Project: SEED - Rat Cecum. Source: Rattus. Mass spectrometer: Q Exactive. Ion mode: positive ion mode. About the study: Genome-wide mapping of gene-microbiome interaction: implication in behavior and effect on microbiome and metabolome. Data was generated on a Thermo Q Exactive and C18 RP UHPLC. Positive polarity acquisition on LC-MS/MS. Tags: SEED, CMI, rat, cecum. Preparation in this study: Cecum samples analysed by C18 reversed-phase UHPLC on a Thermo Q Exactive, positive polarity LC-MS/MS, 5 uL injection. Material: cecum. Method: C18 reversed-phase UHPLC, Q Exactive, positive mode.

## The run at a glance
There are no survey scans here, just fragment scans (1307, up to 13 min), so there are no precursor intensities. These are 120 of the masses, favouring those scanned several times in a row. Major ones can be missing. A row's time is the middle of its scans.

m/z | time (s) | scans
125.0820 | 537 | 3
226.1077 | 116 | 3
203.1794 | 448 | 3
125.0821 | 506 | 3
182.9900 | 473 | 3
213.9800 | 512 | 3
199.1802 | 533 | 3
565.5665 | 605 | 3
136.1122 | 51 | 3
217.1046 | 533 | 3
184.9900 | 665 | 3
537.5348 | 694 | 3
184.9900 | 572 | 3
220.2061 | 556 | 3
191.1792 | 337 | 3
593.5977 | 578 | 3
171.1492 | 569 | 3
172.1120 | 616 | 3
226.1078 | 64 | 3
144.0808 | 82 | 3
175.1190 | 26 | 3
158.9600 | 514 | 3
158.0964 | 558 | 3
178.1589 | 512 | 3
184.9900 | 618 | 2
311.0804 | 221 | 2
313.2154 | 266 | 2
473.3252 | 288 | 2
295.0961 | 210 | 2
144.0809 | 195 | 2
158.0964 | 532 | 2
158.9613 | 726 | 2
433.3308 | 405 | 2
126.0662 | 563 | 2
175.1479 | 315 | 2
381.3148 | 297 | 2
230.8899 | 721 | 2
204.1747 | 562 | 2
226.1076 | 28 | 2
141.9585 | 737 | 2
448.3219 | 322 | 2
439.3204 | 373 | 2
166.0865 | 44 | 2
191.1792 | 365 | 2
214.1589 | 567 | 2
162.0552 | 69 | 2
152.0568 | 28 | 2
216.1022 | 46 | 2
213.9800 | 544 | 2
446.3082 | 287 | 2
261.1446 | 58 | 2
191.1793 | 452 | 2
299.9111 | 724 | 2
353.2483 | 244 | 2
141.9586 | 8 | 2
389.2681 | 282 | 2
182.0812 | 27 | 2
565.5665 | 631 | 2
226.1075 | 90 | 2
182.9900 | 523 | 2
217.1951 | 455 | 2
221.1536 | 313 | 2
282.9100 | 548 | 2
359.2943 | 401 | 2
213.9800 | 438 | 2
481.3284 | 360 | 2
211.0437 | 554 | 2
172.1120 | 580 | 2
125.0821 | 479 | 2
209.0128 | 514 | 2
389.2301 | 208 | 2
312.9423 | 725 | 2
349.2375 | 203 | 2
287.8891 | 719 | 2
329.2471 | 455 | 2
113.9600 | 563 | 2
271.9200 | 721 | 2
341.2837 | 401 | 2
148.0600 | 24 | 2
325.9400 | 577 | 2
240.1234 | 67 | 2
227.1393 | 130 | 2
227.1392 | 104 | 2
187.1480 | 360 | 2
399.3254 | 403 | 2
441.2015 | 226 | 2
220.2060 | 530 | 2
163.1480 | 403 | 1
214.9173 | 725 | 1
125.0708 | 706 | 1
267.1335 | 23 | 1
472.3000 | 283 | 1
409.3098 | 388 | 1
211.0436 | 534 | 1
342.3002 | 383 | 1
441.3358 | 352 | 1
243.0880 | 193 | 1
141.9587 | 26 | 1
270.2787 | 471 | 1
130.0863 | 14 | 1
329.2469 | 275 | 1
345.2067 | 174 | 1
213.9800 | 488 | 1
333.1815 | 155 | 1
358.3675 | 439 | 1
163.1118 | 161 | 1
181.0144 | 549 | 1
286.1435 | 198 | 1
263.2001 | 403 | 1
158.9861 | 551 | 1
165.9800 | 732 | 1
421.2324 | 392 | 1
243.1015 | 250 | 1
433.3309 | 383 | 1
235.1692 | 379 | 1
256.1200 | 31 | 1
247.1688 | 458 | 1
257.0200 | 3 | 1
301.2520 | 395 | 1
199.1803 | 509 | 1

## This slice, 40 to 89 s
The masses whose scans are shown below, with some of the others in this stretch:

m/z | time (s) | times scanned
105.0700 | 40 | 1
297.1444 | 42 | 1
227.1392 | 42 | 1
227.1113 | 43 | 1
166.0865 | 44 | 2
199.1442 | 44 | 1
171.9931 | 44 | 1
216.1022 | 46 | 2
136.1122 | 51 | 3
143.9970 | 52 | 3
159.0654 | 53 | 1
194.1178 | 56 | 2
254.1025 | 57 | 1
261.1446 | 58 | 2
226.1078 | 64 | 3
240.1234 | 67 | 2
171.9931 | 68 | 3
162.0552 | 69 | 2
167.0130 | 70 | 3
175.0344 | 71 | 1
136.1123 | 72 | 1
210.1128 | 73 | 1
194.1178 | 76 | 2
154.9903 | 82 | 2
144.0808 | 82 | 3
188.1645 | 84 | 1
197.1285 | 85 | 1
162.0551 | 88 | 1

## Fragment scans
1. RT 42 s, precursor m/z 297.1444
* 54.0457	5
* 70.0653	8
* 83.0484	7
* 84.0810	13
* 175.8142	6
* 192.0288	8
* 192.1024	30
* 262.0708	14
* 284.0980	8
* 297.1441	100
Ion formula C14H21N2O5+; adduct and structure open. This scan alone may not settle the call.
Peak assignments: 70.0653: C4H8N+ | 83.0484: C5H7O+ | 84.0810: C5H10N+ | 192.1024: C11H14NO2+ | 297.1441: precursor
Ranked candidates for C14H20N2O5 [M+H]+: 0.10 CC(=O)NC(CCCCn1cc(O)c(=O)cc1C)C(=O)O (in silico) | 0.04 CC(=O)NC(CCCCn1ccc(=O)c(O)c1C)C(=O)O (in silico) | 0.04 CC(=O)NC(CCCCNCC(=O)c1ccco1)C(=O)O (in silico) | 0.82 something else

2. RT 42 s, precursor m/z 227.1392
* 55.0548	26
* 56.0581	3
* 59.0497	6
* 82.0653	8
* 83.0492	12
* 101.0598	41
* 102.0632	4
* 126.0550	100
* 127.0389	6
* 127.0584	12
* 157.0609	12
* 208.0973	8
Best ion formula, uncertain: C11H19N2O3+.
Peak assignments: 55.0548: C4H7+ | 59.0497: C3H7O+ | 82.0653: C5H8N+ | 83.0492: C5H7O+ | 101.0598: C5H9O2+ | 126.0550: C6H8NO2+ | 127.0389: C6H7O3+ | 157.0609: C6H9N2O3+
Ranked candidates for C11H18N2O3 [M+H]+: 0.40 pentobarbital, CCCC(C)C1(CC)C(=O)NC(=O)NC1=O | 0.60 something else

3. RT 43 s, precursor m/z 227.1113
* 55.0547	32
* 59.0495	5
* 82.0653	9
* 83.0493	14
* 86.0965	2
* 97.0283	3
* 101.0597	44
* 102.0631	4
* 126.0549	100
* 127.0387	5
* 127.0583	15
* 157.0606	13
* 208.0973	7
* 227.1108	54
Ion C11H16NO4+, likely [M+H]+ of C11H15NO4; structure open. The selected precursor is its M+1 isotope peak.

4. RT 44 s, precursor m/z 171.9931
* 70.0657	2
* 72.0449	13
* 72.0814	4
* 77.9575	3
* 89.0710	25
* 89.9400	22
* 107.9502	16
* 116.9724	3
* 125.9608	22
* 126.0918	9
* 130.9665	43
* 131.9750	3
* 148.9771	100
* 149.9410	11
Reads as inorganic or metal-containing ion.

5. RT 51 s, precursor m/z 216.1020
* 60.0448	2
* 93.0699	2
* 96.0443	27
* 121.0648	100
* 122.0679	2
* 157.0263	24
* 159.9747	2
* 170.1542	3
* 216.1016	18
Ion C13H14NO2+, likely [M+H]+ of C13H13NO2; structure open.
Peak assignments: 96.0443: C5H6NO+ | 121.0648: C8H9O+ | 216.1016: precursor

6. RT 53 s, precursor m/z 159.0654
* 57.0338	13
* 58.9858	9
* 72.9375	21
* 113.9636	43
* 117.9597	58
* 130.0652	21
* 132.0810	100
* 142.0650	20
Low-mass fragments fit 57.0338 C3H5O+.

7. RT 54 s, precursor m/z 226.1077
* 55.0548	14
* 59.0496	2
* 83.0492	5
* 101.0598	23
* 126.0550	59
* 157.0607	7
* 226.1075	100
Best ion formula, uncertain: C11H16NO4+.
Peak assignments: 55.0548: C4H7+ | 83.0492: C5H7O+ | 101.0598: C5H9O2+ | 126.0550: C6H8NO2+ | 226.1075: precursor
Ranked candidates for C11H15NO4 [M+H]+: 0.35 5-(3-hydroxy-2-methyl-4-oxo-1-pyridinyl)pentanoic acid, Cc1c(O)c(=O)ccn1CCCCC(=O)O | 0.65 something else

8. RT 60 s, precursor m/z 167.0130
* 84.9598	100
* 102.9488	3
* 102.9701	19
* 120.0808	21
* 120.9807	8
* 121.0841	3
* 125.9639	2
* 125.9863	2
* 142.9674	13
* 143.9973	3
Probably not a sample metabolite as such: calcium adduct ion, CaC5H7N2O2+.

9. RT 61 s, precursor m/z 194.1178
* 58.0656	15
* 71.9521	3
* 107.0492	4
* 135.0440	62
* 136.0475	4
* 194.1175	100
[M]+ of C11H16NO2; best candidate, uncertain: (4-carboxyphenyl)methyl-trimethylazanium, C[N+](C)(C)Cc1ccc(C(=O)O)cc1.
Peak assignments: 58.0656: C3H8N+ | 107.0492: C7H7O+ | 135.0440: C8H7O2+ | 194.1175: precursor
Ranked candidates for C11H16NO2 [M]+: 0.58 (4-carboxyphenyl)methyl-trimethylazanium, C[N+](C)(C)Cc1ccc(C(=O)O)cc1 | 0.06 (3-carboxyphenyl)methyl-trimethylazanium, C[N+](C)(C)Cc1cccc(C(=O)O)c1 | 0.36 something else

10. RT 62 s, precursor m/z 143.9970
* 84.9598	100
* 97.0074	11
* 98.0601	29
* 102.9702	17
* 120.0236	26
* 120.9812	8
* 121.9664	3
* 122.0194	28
Reads as inorganic or metal-containing ion. This scan alone may not settle the call.

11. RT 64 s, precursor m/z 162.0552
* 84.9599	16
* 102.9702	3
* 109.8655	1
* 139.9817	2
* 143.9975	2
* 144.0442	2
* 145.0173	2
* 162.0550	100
Reads as metal adduct ion.

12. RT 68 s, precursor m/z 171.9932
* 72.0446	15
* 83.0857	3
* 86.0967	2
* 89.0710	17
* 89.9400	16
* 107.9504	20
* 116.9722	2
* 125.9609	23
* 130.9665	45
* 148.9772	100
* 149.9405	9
Reads as inorganic or metal-containing ion.

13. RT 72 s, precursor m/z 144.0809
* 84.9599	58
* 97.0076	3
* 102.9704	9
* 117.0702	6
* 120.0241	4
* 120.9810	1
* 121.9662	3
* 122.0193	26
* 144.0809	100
Reads as inorganic or metal-containing ion. This scan alone may not settle the call.

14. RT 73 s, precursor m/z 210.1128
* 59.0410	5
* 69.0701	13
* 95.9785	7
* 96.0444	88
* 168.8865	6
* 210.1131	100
Best ion formula, uncertain: C11H16NO3+.
Peak assignments: 69.0701: C5H9+ | 96.0444: C5H6NO+ | 210.1131: precursor

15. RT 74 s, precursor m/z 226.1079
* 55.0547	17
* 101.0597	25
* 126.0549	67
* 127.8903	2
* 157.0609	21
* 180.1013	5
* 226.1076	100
Best ion formula, uncertain: C11H16NO4+.
Peak assignments: 55.0547: C4H7+ | 101.0597: C5H9O2+ | 126.0549: C6H8NO2+ | 180.1013: C10H14NO2+ | 226.1076: precursor
Ranked candidates for C11H15NO4 [M+H]+: 0.35 5-(3-hydroxy-2-methyl-4-oxo-1-pyridinyl)pentanoic acid, Cc1c(O)c(=O)ccn1CCCCC(=O)O | 0.65 something else

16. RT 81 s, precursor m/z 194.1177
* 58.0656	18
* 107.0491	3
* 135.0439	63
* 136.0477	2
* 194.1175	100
[M]+ of C11H16NO2; best candidate, uncertain: (4-carboxyphenyl)methyl-trimethylazanium, C[N+](C)(C)Cc1ccc(C(=O)O)cc1.
Peak assignments: 58.0656: C3H8N+ | 107.0491: C7H7O+ | 135.0439: C8H7O2+ | 194.1175: precursor
Ranked candidates for C11H16NO2 [M]+: 0.58 (4-carboxyphenyl)methyl-trimethylazanium, C[N+](C)(C)Cc1ccc(C(=O)O)cc1 | 0.06 (3-carboxyphenyl)methyl-trimethylazanium, C[N+](C)(C)Cc1cccc(C(=O)O)c1 | 0.36 something else

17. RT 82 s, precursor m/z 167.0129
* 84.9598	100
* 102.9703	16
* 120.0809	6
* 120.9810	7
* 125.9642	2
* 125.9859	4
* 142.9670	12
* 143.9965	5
Reads as inorganic or metal-containing ion.

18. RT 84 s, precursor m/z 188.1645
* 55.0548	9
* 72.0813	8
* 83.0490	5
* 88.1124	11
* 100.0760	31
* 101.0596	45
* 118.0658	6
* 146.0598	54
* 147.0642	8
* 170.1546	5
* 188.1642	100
Ion C10H22NO2+, likely [M+H]+ of C10H21NO2; structure open.
Peak assignments: 55.0548: C4H7+ | 72.0813: C4H10N+ | 83.0490: C5H7O+ | 88.1124: C5H14N+ | 100.0760: C5H10NO+ | 101.0596: C5H9O2+ | 170.1546: C10H20NO+ | 188.1642: precursor

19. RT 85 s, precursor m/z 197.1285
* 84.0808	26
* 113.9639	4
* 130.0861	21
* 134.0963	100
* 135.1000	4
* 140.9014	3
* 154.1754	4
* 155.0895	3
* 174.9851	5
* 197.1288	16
Likely alpha-Amino-1H-pyrrole-1-hexanoic acid, NC(CCCCn1cccc1)C(=O)O (C10H16N2O2, [M+H]+). Likely class: Carboxylic acids and derivatives.
Peak assignments: 84.0808: C5H10N+ | 130.0861: C6H12NO2+ | 134.0963: C9H12N+ | 197.1288: precursor
Ranked candidates for C10H16N2O2 [M+H]+: 0.71 alpha-Amino-1H-pyrrole-1-hexanoic acid, NC(CCCCn1cccc1)C(=O)O | 0.29 something else

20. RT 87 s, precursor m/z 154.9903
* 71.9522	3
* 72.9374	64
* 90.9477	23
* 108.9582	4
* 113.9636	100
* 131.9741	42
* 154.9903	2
Reads as inorganic or metal-containing ion.

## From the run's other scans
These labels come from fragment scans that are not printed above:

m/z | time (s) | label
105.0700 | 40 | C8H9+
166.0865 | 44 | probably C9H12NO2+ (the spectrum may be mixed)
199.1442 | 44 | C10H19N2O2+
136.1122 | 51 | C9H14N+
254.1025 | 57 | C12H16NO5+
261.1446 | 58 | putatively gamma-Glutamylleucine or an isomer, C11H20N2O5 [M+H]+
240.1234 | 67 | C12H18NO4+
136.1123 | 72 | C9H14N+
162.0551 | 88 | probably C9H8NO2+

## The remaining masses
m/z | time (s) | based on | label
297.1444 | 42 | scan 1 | probably C14H21N2O5+
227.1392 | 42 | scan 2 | tentatively C11H19N2O3+
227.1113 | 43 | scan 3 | perhaps an isotope peak of C11H16NO4+
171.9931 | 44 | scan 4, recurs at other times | probably an inorganic or metal-containing ion (perhaps background, or a peak's tail)
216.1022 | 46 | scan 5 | probably C13H13NO2 [M+H]+
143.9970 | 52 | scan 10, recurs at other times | probably an inorganic or metal-containing ion (perhaps background, or a peak's tail)
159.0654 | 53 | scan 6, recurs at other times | unlabelled (perhaps background, or a peak's tail)
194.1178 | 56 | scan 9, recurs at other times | tentatively (4-carboxyphenyl)methyl-trimethylazanium, C11H16NO2 [M]+, usually a lab contaminant (perhaps background, or a peak's tail)
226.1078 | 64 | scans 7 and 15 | tentatively C11H16NO4+
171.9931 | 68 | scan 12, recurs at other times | probably an inorganic or metal-containing ion (perhaps background, or a peak's tail)
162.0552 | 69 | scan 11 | probably a metal adduct ion
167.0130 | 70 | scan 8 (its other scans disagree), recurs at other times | probably a calcium adduct ion (perhaps background, or a peak's tail)
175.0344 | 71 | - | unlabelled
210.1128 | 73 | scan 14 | tentatively C11H16NO3+
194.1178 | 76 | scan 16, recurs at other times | tentatively (4-carboxyphenyl)methyl-trimethylazanium, C11H16NO2 [M]+, usually a lab contaminant (perhaps background, or a peak's tail)
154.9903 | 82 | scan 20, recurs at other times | probably an inorganic or metal-containing ion (perhaps background, or a peak's tail)
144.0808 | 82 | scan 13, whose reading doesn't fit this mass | unlabelled
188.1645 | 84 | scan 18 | probably C10H21NO2 [M+H]+
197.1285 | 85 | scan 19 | likely alpha-Amino-1H-pyrrole-1-hexanoic acid, C10H16N2O2 [M+H]+